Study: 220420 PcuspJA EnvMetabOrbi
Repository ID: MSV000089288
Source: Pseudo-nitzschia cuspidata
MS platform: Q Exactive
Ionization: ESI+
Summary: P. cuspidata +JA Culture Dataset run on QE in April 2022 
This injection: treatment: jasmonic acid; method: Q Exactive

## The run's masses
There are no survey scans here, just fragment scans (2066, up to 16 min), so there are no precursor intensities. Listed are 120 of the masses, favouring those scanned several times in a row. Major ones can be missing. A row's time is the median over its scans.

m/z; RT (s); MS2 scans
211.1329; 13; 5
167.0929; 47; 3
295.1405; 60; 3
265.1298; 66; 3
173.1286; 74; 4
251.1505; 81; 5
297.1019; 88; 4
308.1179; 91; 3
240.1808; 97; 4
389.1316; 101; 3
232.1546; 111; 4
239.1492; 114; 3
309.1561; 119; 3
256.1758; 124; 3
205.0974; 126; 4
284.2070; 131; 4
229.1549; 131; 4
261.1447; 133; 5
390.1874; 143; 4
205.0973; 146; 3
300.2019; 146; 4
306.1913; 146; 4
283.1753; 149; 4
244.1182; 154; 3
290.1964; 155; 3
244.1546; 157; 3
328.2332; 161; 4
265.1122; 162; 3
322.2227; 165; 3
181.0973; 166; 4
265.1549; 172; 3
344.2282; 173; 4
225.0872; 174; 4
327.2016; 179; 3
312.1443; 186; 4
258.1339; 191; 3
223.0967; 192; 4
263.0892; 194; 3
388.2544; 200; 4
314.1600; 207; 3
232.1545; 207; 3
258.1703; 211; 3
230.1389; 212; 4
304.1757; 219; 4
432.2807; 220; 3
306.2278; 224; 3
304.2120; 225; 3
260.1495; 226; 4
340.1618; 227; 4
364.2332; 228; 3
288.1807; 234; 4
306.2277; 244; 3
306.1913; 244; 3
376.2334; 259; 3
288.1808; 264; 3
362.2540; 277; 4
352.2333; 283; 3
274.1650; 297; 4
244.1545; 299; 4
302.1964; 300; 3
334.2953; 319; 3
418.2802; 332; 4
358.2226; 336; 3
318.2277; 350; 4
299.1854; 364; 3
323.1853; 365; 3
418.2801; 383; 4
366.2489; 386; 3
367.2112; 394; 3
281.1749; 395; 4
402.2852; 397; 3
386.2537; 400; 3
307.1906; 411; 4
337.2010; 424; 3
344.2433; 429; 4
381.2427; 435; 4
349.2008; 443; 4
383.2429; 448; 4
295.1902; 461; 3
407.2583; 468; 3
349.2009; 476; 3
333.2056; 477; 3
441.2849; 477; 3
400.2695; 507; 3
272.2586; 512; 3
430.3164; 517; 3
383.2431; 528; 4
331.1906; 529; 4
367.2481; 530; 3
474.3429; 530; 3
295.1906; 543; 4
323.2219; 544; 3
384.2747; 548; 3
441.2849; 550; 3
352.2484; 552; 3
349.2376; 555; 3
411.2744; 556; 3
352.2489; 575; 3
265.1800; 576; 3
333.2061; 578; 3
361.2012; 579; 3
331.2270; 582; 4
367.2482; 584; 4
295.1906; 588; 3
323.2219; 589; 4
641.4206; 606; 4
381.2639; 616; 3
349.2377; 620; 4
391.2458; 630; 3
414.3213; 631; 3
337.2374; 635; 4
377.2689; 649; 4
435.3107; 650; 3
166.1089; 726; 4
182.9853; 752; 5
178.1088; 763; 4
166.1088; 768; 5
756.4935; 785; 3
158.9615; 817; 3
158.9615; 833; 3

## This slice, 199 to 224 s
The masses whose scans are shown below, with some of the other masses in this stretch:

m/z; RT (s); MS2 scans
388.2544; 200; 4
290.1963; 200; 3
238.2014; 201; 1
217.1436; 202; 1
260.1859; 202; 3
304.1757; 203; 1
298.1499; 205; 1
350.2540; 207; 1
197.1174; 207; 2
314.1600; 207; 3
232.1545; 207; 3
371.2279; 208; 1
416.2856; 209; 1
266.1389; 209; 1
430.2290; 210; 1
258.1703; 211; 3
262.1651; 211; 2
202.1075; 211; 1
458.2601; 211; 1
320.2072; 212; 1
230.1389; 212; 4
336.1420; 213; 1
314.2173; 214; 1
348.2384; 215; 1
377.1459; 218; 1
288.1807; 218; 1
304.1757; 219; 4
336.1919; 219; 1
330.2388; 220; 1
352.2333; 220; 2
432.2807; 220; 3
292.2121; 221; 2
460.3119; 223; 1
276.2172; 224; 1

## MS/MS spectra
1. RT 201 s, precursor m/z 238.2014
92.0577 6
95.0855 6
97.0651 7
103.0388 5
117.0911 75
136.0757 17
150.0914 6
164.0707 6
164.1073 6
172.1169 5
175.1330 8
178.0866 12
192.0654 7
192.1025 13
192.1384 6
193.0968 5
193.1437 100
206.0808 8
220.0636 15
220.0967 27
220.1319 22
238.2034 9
Ion formula probably C11H28NO4+. Confidence 0.55.
Annotated peaks: m/z 95.0855 C7H11+ | m/z 97.0651 C6H9O+ | m/z 103.0388 C4H7O3+ | m/z 117.0911 C6H13O2+ | m/z 175.1330 C9H19O3+ | m/z 193.1437 C9H21O4+ | m/z 238.2034 C11H28NO4+ (precursor)

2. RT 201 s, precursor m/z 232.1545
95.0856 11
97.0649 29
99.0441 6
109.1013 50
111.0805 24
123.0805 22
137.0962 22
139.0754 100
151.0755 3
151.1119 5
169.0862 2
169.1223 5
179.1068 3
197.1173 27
The ion is C11H22NO4+. Confidence 1.00.
Annotated peaks: m/z 95.0856 C7H11+ | m/z 97.0649 C6H9O+ | m/z 99.0441 C5H7O2+ | m/z 109.1013 C8H13+ | m/z 111.0805 C7H11O+ | m/z 139.0754 C8H11O2+ | m/z 151.1119 C10H15O+ | m/z 169.1223 C10H17O2+ | m/z 197.1173 C11H17O3+

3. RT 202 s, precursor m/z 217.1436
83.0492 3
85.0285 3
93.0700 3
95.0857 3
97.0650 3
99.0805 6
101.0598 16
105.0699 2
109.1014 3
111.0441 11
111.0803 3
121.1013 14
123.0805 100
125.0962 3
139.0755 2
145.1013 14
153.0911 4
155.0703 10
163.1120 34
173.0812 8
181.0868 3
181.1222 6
C11H21O4+; most likely C11H20O4 as [M+H]+. No structure assigned. Confidence 0.92.
Annotated peaks: m/z 99.0805 C6H11O+ | m/z 101.0598 C5H9O2+ | m/z 111.0441 C6H7O2+ | m/z 145.1013 C11H13+ | m/z 153.0911 C9H13O2+ | m/z 155.0703 C8H11O3+ | m/z 163.1120 C11H15O+ | m/z 173.0812 C8H13O4+ | m/z 181.1222 C11H17O2+

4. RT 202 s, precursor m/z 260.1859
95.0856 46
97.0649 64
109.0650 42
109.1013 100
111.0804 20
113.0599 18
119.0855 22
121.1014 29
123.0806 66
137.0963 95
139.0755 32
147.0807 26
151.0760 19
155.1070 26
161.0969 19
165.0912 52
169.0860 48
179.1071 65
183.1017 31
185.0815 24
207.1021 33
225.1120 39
C13H26NO4+; most likely C13H22O4 as [M+NH4]+. No structure assigned. Confidence 0.81.
Annotated peaks: m/z 95.0856 C7H11+ | m/z 97.0649 C6H9O+ | m/z 109.0650 C7H9O+ | m/z 109.1013 C8H13+ | m/z 111.0804 C7H11O+ | m/z 113.0599 C6H9O2+ | m/z 119.0855 C9H11+ | m/z 139.0755 C8H11O2+ | m/z 147.0807 C10H11O+ | m/z 155.1070 C9H15O2+ | m/z 161.0969 C11H13O+ | m/z 165.0912 C10H13O2+ | m/z 179.1071 C11H15O2+ | m/z 183.1017 C10H15O3+

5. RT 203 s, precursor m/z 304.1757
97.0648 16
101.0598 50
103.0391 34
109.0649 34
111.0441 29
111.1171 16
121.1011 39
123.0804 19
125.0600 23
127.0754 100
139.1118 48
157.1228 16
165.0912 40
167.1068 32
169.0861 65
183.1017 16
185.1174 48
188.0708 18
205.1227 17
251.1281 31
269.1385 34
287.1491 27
The ion is C14H26NO6+. Confidence 1.00.
Annotated peaks: m/z 97.0648 C6H9O+ | m/z 101.0598 C5H9O2+ | m/z 103.0391 C4H7O3+ | m/z 109.0649 C7H9O+ | m/z 111.0441 C6H7O2+ | m/z 111.1171 C8H15+ | m/z 125.0600 C7H9O2+ | m/z 127.0754 C7H11O2+ | m/z 139.1118 C9H15O+ | m/z 157.1228 C9H17O2+ | m/z 165.0912 C10H13O2+ | m/z 167.1068 C10H15O2+ | m/z 169.0861 C9H13O3+ | m/z 183.1017 C10H15O3+ | m/z 185.1174 C10H17O3+ | m/z 188.0708 C11H10NO2+ | m/z 205.1227 C13H17O2+ | m/z 251.1281 C14H19O4+ | m/z 269.1385 C14H21O5+ | m/z 287.1491 C14H23O6+

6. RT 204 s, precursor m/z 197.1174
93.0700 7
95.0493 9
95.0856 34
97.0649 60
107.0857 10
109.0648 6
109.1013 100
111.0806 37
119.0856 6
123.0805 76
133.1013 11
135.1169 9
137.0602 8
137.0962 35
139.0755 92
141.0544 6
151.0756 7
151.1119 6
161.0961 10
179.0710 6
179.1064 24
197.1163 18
The ion is C11H17O3+. Confidence 0.99.
Annotated peaks: m/z 93.0700 C7H9+ | m/z 95.0493 C6H7O+ | m/z 95.0856 C7H11+ | m/z 97.0649 C6H9O+ | m/z 107.0857 C8H11+ | m/z 109.0648 C7H9O+ | m/z 109.1013 C8H13+ | m/z 111.0806 C7H11O+ | m/z 119.0856 C9H11+ | m/z 135.1169 C10H15+ | m/z 137.0602 C8H9O2+ | m/z 139.0755 C8H11O2+ | m/z 141.0544 C7H9O3+ | m/z 151.0756 C9H11O2+ | m/z 151.1119 C10H15O+ | m/z 161.0961 C11H13O+ | m/z 179.1064 C11H15O2+ | m/z 197.1163 C11H17O3+ (precursor)

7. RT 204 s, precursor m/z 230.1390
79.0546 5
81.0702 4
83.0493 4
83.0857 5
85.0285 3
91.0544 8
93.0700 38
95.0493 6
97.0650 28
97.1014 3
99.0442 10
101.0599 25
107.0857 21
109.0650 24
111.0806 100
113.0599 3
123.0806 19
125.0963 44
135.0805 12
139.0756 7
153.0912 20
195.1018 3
C11H20NO4+; most likely C11H16O4 as [M+NH4]+. No structure assigned. Confidence 0.96.
Annotated peaks: m/z 79.0546 C6H7+ | m/z 83.0857 C6H11+ | m/z 91.0544 C7H7+ | m/z 93.0700 C7H9+ | m/z 95.0493 C6H7O+ | m/z 97.0650 C6H9O+ | m/z 99.0442 C5H7O2+ | m/z 101.0599 C5H9O2+ | m/z 107.0857 C8H11+ | m/z 109.0650 C7H9O+ | m/z 111.0806 C7H11O+ | m/z 125.0963 C8H13O+ | m/z 135.0805 C9H11O+ | m/z 139.0756 C8H11O2+ | m/z 153.0912 C9H13O2+

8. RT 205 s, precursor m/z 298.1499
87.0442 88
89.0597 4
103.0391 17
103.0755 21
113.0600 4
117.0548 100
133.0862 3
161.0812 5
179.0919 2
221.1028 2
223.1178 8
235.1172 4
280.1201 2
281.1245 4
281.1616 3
Tentatively COC(=O)COCCOCCOCCOCC(=O)O (C11H20O8, [M+NH4]+). Confidence 0.55. Likely class: Carboxylic acids and derivatives.
Ranked candidates for C11H20O8 [M+NH4]+: COC(=O)COCCOCCOCCOCC(=O)O, p=0.55 | none of these, p=0.45
Annotated peaks: m/z 87.0442 C4H7O2+ | m/z 103.0391 C4H7O3+ | m/z 103.0755 C5H11O2+ | m/z 113.0600 C6H9O2+ | m/z 117.0548 C5H9O3+ | m/z 161.0812 C7H13O4+ | m/z 223.1178 C9H19O6+

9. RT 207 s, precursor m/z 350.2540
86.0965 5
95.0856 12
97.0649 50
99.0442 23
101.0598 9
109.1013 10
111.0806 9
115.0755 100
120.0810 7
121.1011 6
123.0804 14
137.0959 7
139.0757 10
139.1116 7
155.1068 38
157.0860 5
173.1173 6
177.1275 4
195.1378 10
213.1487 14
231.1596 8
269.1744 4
C17H36NO6+; most likely C17H32O6 as [M+NH4]+. No structure assigned. Confidence 0.94.
Annotated peaks: m/z 95.0856 C7H11+ | m/z 97.0649 C6H9O+ | m/z 99.0442 C5H7O2+ | m/z 101.0598 C5H9O2+ | m/z 109.1013 C8H13+ | m/z 111.0806 C7H11O+ | m/z 115.0755 C6H11O2+ | m/z 139.0757 C8H11O2+ | m/z 139.1116 C9H15O+ | m/z 155.1068 C9H15O2+ | m/z 157.0860 C8H13O3+ | m/z 173.1173 C9H17O3+ | m/z 177.1275 C12H17O+ | m/z 231.1596 C12H23O4+ | m/z 269.1744 C15H25O4+

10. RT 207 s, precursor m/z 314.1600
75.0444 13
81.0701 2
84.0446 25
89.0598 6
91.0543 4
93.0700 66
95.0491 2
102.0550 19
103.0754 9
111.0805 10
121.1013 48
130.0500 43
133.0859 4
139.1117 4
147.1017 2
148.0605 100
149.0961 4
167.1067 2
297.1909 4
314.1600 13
Level 2: C15H23NO6 | [M+H]+ | CC(=CCNC(CCC(=O)O)C(=O)O)CCC=C(C)C(=O)O.
Annotated peaks: m/z 75.0444 C3H7O2+ | m/z 81.0701 C6H9+ | m/z 84.0446 C4H6NO+ | m/z 91.0543 C7H7+ | m/z 93.0700 C7H9+ | m/z 95.0491 C6H7O+ | m/z 102.0550 C4H8NO2+ | m/z 111.0805 C7H11O+ | m/z 130.0500 C5H8NO3+ | m/z 139.1117 C9H15O+ | m/z 148.0605 C5H10NO4+ from *NC(CCC(=O)O)C(=O)O | m/z 149.0961 C10H13O+ | m/z 167.1067 C10H15O2+ from *CC=C(C)CCC=C(C)C(=O)O | m/z 314.1600 C15H24NO6+ (precursor)

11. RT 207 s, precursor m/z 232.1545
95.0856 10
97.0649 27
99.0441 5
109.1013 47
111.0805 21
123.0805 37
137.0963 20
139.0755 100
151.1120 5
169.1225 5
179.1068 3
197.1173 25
The ion is C11H22NO4+. Confidence 1.00.
Annotated peaks: m/z 95.0856 C7H11+ | m/z 97.0649 C6H9O+ | m/z 99.0441 C5H7O2+ | m/z 109.1013 C8H13+ | m/z 111.0805 C7H11O+ | m/z 139.0755 C8H11O2+ | m/z 151.1120 C10H15O+ | m/z 169.1225 C10H17O2+ | m/z 197.1173 C11H17O3+

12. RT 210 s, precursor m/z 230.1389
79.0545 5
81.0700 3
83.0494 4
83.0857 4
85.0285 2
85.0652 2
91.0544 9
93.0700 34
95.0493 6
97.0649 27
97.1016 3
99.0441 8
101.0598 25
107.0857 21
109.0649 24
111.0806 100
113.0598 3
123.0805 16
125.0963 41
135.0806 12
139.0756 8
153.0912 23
C11H20NO4+; most likely C11H16O4 as [M+NH4]+. No structure assigned. Confidence 0.96.
Annotated peaks: m/z 79.0545 C6H7+ | m/z 83.0857 C6H11+ | m/z 91.0544 C7H7+ | m/z 93.0700 C7H9+ | m/z 95.0493 C6H7O+ | m/z 97.0649 C6H9O+ | m/z 99.0441 C5H7O2+ | m/z 101.0598 C5H9O2+ | m/z 107.0857 C8H11+ | m/z 109.0649 C7H9O+ | m/z 111.0806 C7H11O+ | m/z 125.0963 C8H13O+ | m/z 135.0806 C9H11O+ | m/z 139.0756 C8H11O2+ | m/z 153.0912 C9H13O2+

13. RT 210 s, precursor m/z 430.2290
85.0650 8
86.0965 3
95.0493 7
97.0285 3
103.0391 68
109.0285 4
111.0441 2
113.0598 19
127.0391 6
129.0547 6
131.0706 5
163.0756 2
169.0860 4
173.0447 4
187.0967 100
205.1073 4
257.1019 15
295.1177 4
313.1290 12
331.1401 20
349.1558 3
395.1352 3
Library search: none. Candidate ion formulas, none certain: C17H36NO11+ 0.42. Fragments with one fitting formula: 131.0706 C6H11O3+, 129.0547 C6H9O3+, 127.0391 C6H7O3+, 113.0598 C6H9O2+, 103.0391 C4H7O3+, 95.0493 C6H7O+, 85.0650 C5H9O+.

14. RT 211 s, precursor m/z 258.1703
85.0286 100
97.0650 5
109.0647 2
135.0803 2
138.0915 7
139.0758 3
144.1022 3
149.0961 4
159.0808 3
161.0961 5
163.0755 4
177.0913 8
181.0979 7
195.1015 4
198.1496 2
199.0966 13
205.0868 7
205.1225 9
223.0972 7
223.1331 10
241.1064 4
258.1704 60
Level 3: CAR 6:1 | C13H23NO4 | [M+H]+. Double-bond position and branching are not determined.
Annotated peaks: m/z 85.0286 C4H5O2+ | m/z 97.0650 C6H9O+ | m/z 138.0915 C8H12NO+ | m/z 161.0961 C11H13O+ | m/z 177.0913 C11H13O2+ | m/z 199.0966 C10H15O4+ | m/z 205.1225 C13H17O2+ | m/z 223.1331 C13H19O3+ | m/z 258.1704 C13H24NO4+ (precursor)

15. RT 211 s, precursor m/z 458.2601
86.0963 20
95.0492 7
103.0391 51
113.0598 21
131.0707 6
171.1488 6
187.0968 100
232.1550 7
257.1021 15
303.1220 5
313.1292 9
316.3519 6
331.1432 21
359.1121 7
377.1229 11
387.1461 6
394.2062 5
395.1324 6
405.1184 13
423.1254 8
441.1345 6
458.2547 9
Ion formula probably C19H40NO11+. Confidence 0.51.
Annotated peaks: m/z 95.0492 C6H7O+ | m/z 103.0391 C4H7O3+ | m/z 113.0598 C6H9O2+ | m/z 131.0707 C6H11O3+ | m/z 187.0968 C9H15O4+ | m/z 232.1550 C11H22NO4+ | m/z 458.2547 C19H40NO11+ (precursor)

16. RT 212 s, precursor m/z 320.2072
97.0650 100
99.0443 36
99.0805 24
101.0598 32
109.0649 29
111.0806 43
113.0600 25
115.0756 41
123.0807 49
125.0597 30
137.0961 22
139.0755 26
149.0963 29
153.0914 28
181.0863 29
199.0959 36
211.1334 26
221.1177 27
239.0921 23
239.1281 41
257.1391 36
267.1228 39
Ion formula probably C15H30NO6+. Confidence 0.53.
Annotated peaks: m/z 97.0650 C6H9O+ | m/z 99.0443 C5H7O2+ | m/z 99.0805 C6H11O+ | m/z 101.0598 C5H9O2+ | m/z 109.0649 C7H9O+ | m/z 111.0806 C7H11O+ | m/z 113.0600 C6H9O2+ | m/z 115.0756 C6H11O2+ | m/z 125.0597 C7H9O2+ | m/z 139.0755 C8H11O2+ | m/z 149.0963 C10H13O+ | m/z 153.0914 C9H13O2+ | m/z 211.1334 C12H19O3+ | m/z 221.1177 C13H17O3+ | m/z 239.1281 C13H19O4+ | m/z 257.1391 C13H21O5+

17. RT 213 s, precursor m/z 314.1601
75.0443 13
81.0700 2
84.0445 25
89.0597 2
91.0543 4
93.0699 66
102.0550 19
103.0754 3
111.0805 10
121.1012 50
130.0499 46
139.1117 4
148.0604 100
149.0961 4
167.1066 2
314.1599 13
C15H23NO6, [M+H]+, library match (level 2). SMILES CC(=CCNC(CCC(=O)O)C(=O)O)CCC=C(C)C(=O)O Stereochemistry is not determined.
Annotated peaks: m/z 75.0443 C3H7O2+ | m/z 81.0700 C6H9+ | m/z 84.0445 C4H6NO+ | m/z 91.0543 C7H7+ | m/z 93.0699 C7H9+ | m/z 102.0550 C4H8NO2+ | m/z 111.0805 C7H11O+ | m/z 130.0499 C5H8NO3+ | m/z 139.1117 C9H15O+ | m/z 148.0604 C5H10NO4+ from *NC(CCC(=O)O)C(=O)O | m/z 149.0961 C10H13O+ | m/z 167.1066 C10H15O2+ from *CC=C(C)CCC=C(C)C(=O)O | m/z 314.1599 C15H24NO6+ (precursor)

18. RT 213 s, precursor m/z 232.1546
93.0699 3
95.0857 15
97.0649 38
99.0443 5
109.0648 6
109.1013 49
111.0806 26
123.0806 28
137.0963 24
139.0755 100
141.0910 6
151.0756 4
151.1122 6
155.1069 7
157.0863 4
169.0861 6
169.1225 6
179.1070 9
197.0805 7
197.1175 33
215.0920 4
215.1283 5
The ion is C11H22NO4+. Confidence 1.00.
Annotated peaks: m/z 95.0857 C7H11+ | m/z 97.0649 C6H9O+ | m/z 99.0443 C5H7O2+ | m/z 109.0648 C7H9O+ | m/z 109.1013 C8H13+ | m/z 111.0806 C7H11O+ | m/z 139.0755 C8H11O2+ | m/z 141.0910 C8H13O2+ | m/z 151.1122 C10H15O+ | m/z 155.1069 C9H15O2+ | m/z 169.0861 C9H13O3+ | m/z 169.1225 C10H17O2+ | m/z 179.1070 C11H15O2+ | m/z 197.1175 C11H17O3+ | m/z 215.1283 C11H19O4+

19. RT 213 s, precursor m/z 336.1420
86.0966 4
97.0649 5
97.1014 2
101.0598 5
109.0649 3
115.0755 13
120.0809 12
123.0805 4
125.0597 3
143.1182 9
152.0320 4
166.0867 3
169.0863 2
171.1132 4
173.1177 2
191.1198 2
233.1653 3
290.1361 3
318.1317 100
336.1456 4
Tentatively CC(=CCNC(CCC(=O)O)C(=O)O)CCC=C(C)C(=O)O (C15H23NO6, [M+Na]+). Confidence 0.62. Likely class: Carboxylic acids and derivatives. This ion alone may not settle the call.
Annotated peaks: m/z 97.0649 C6H9O+ | m/z 101.0598 C5H9O2+ | m/z 115.0755 C6H11O2+ | m/z 120.0809 C8H10N+ | m/z 152.0320 C5H7NNaO3+ | m/z 318.1317 C15H21NNaO5+ | m/z 336.1456 C15H23NNaO6+ (precursor)

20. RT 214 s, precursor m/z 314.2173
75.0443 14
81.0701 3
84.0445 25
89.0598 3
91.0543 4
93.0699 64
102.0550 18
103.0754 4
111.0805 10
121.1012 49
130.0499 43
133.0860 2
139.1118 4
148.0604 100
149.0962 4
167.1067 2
Ion formula probably C13H32NO7+. Confidence 0.56.
Annotated peaks: m/z 75.0443 C3H7O2+ | m/z 84.0445 C4H6NO+ | m/z 91.0543 C7H7+ | m/z 93.0699 C7H9+ | m/z 102.0550 C4H8NO2+ | m/z 103.0754 C5H11O2+ | m/z 111.0805 C7H11O+ | m/z 130.0499 C5H8NO3+ | m/z 148.0604 C5H10NO4+ | m/z 149.0962 C10H13O+

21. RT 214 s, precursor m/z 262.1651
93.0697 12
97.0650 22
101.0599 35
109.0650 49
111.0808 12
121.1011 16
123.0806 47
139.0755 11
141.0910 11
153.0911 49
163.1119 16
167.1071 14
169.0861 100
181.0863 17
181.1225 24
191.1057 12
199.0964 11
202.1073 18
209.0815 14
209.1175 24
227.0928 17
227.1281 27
The ion is C12H24NO5+. Confidence 1.00.
Annotated peaks: m/z 93.0697 C7H9+ | m/z 97.0650 C6H9O+ | m/z 101.0599 C5H9O2+ | m/z 109.0650 C7H9O+ | m/z 111.0808 C7H11O+ | m/z 139.0755 C8H11O2+ | m/z 141.0910 C8H13O2+ | m/z 153.0911 C9H13O2+ | m/z 163.1119 C11H15O+ | m/z 167.1071 C10H15O2+ | m/z 169.0861 C9H13O3+ | m/z 181.0863 C10H13O3+ | m/z 181.1225 C11H17O2+ | m/z 199.0964 C10H15O4+ | m/z 202.1073 C9H16NO4+ | m/z 209.1175 C12H17O3+ | m/z 227.1281 C12H19O4+

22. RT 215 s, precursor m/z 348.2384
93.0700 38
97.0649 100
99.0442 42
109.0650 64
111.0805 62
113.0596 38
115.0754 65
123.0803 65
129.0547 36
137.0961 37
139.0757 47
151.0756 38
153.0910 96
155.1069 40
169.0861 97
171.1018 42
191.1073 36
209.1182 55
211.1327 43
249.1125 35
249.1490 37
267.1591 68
Ion formula probably C17H34NO6+. Confidence 0.66.
Annotated peaks: m/z 93.0700 C7H9+ | m/z 97.0649 C6H9O+ | m/z 99.0442 C5H7O2+ | m/z 109.0650 C7H9O+ | m/z 111.0805 C7H11O+ | m/z 113.0596 C6H9O2+ | m/z 115.0754 C6H11O2+ | m/z 129.0547 C6H9O3+ | m/z 139.0757 C8H11O2+ | m/z 151.0756 C9H11O2+ | m/z 153.0910 C9H13O2+ | m/z 155.1069 C9H15O2+ | m/z 169.0861 C9H13O3+ | m/z 171.1018 C9H15O3+ | m/z 191.1073 C12H15O2+ | m/z 249.1490 C15H21O3+ | m/z 267.1591 C15H23O4+

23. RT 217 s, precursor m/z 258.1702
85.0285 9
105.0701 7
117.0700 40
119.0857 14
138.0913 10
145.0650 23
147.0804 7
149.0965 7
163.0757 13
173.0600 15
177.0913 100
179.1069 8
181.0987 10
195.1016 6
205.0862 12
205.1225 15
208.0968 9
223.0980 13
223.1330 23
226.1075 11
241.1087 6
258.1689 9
C13H24NO4+; most likely C13H20O4 as [M+NH4]+. No structure assigned. Confidence 0.83.
Annotated peaks: m/z 85.0285 C4H5O2+ | m/z 105.0701 C8H9+ | m/z 117.0700 C9H9+ | m/z 119.0857 C9H11+ | m/z 145.0650 C10H9O+ | m/z 147.0804 C10H11O+ | m/z 149.0965 C10H13O+ | m/z 163.0757 C10H11O2+ | m/z 177.0913 C11H13O2+ | m/z 179.1069 C11H15O2+ | m/z 195.1016 C11H15O3+ | m/z 205.1225 C13H17O2+ | m/z 223.1330 C13H19O3+ | m/z 258.1689 C13H24NO4+ (precursor)

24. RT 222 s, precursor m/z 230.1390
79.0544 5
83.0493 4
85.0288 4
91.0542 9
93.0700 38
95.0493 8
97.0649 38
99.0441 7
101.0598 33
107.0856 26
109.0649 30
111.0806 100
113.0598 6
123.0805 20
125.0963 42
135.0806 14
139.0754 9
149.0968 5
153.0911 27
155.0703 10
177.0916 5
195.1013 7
C11H20NO4+; most likely C11H16O4 as [M+NH4]+. No structure assigned. Confidence 0.96.
Annotated peaks: m/z 79.0544 C6H7+ | m/z 83.0493 C5H7O+ | m/z 91.0542 C7H7+ | m/z 93.0700 C7H9+ | m/z 95.0493 C6H7O+ | m/z 97.0649 C6H9O+ | m/z 99.0441 C5H7O2+ | m/z 101.0598 C5H9O2+ | m/z 107.0856 C8H11+ | m/z 109.0649 C7H9O+ | m/z 111.0806 C7H11O+ | m/z 113.0598 C6H9O2+ | m/z 125.0963 C8H13O+ | m/z 135.0806 C9H11O+ | m/z 139.0754 C8H11O2+ | m/z 149.0968 C10H13O+ | m/z 153.0911 C9H13O2+ | m/z 155.0703 C8H11O3+ | m/z 177.0916 C11H13O2+ | m/z 195.1013 C11H15O3+

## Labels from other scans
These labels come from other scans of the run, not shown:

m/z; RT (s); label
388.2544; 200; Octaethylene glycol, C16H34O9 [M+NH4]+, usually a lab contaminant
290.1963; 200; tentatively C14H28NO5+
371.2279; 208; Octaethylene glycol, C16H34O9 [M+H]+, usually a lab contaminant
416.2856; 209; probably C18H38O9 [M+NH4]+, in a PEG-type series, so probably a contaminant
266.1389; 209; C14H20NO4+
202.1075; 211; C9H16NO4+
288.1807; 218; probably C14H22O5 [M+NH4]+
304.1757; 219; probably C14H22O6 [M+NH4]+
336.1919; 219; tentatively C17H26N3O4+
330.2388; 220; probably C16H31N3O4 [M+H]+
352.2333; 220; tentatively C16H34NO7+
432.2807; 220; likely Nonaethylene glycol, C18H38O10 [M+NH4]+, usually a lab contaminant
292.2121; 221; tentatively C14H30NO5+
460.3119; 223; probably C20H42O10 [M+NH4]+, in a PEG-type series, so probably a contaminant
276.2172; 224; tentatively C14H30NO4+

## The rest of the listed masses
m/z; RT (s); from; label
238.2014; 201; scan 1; tentatively C11H28NO4+
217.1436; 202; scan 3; probably C11H20O4 [M+H]+
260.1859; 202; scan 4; probably C13H22O4 [M+NH4]+
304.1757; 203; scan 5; C14H26NO6+
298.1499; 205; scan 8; tentatively COC(=O)COCCOCCOCCOCC(=O)O, C11H20O8 [M+NH4]+, usually a lab contaminant
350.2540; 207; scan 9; probably C17H32O6 [M+NH4]+
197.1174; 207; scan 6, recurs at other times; C11H17O3+ (perhaps background, or a peak's tail)
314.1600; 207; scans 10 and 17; putatively CC(=CCNC(CCC(=O)O)C(=O)O)CCC=C(C)C(=O)O, C15H23NO6 [M+H]+
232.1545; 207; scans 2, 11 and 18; C11H22NO4+
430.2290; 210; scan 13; not assigned
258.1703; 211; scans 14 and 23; CAR 6:1, C13H23NO4 [M+H]+
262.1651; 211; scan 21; C12H24NO5+
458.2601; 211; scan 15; tentatively C19H40NO11+
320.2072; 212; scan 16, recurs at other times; tentatively C15H30NO6+ (perhaps background, or a peak's tail)
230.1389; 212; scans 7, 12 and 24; probably C11H16O4 [M+NH4]+
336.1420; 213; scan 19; tentatively CC(=CCNC(CCC(=O)O)C(=O)O)CCC=C(C)C(=O)O, C15H23NO6 [M+Na]+
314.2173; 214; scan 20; tentatively C13H32NO7+
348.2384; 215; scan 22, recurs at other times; tentatively C17H34NO6+ (perhaps background, or a peak's tail)
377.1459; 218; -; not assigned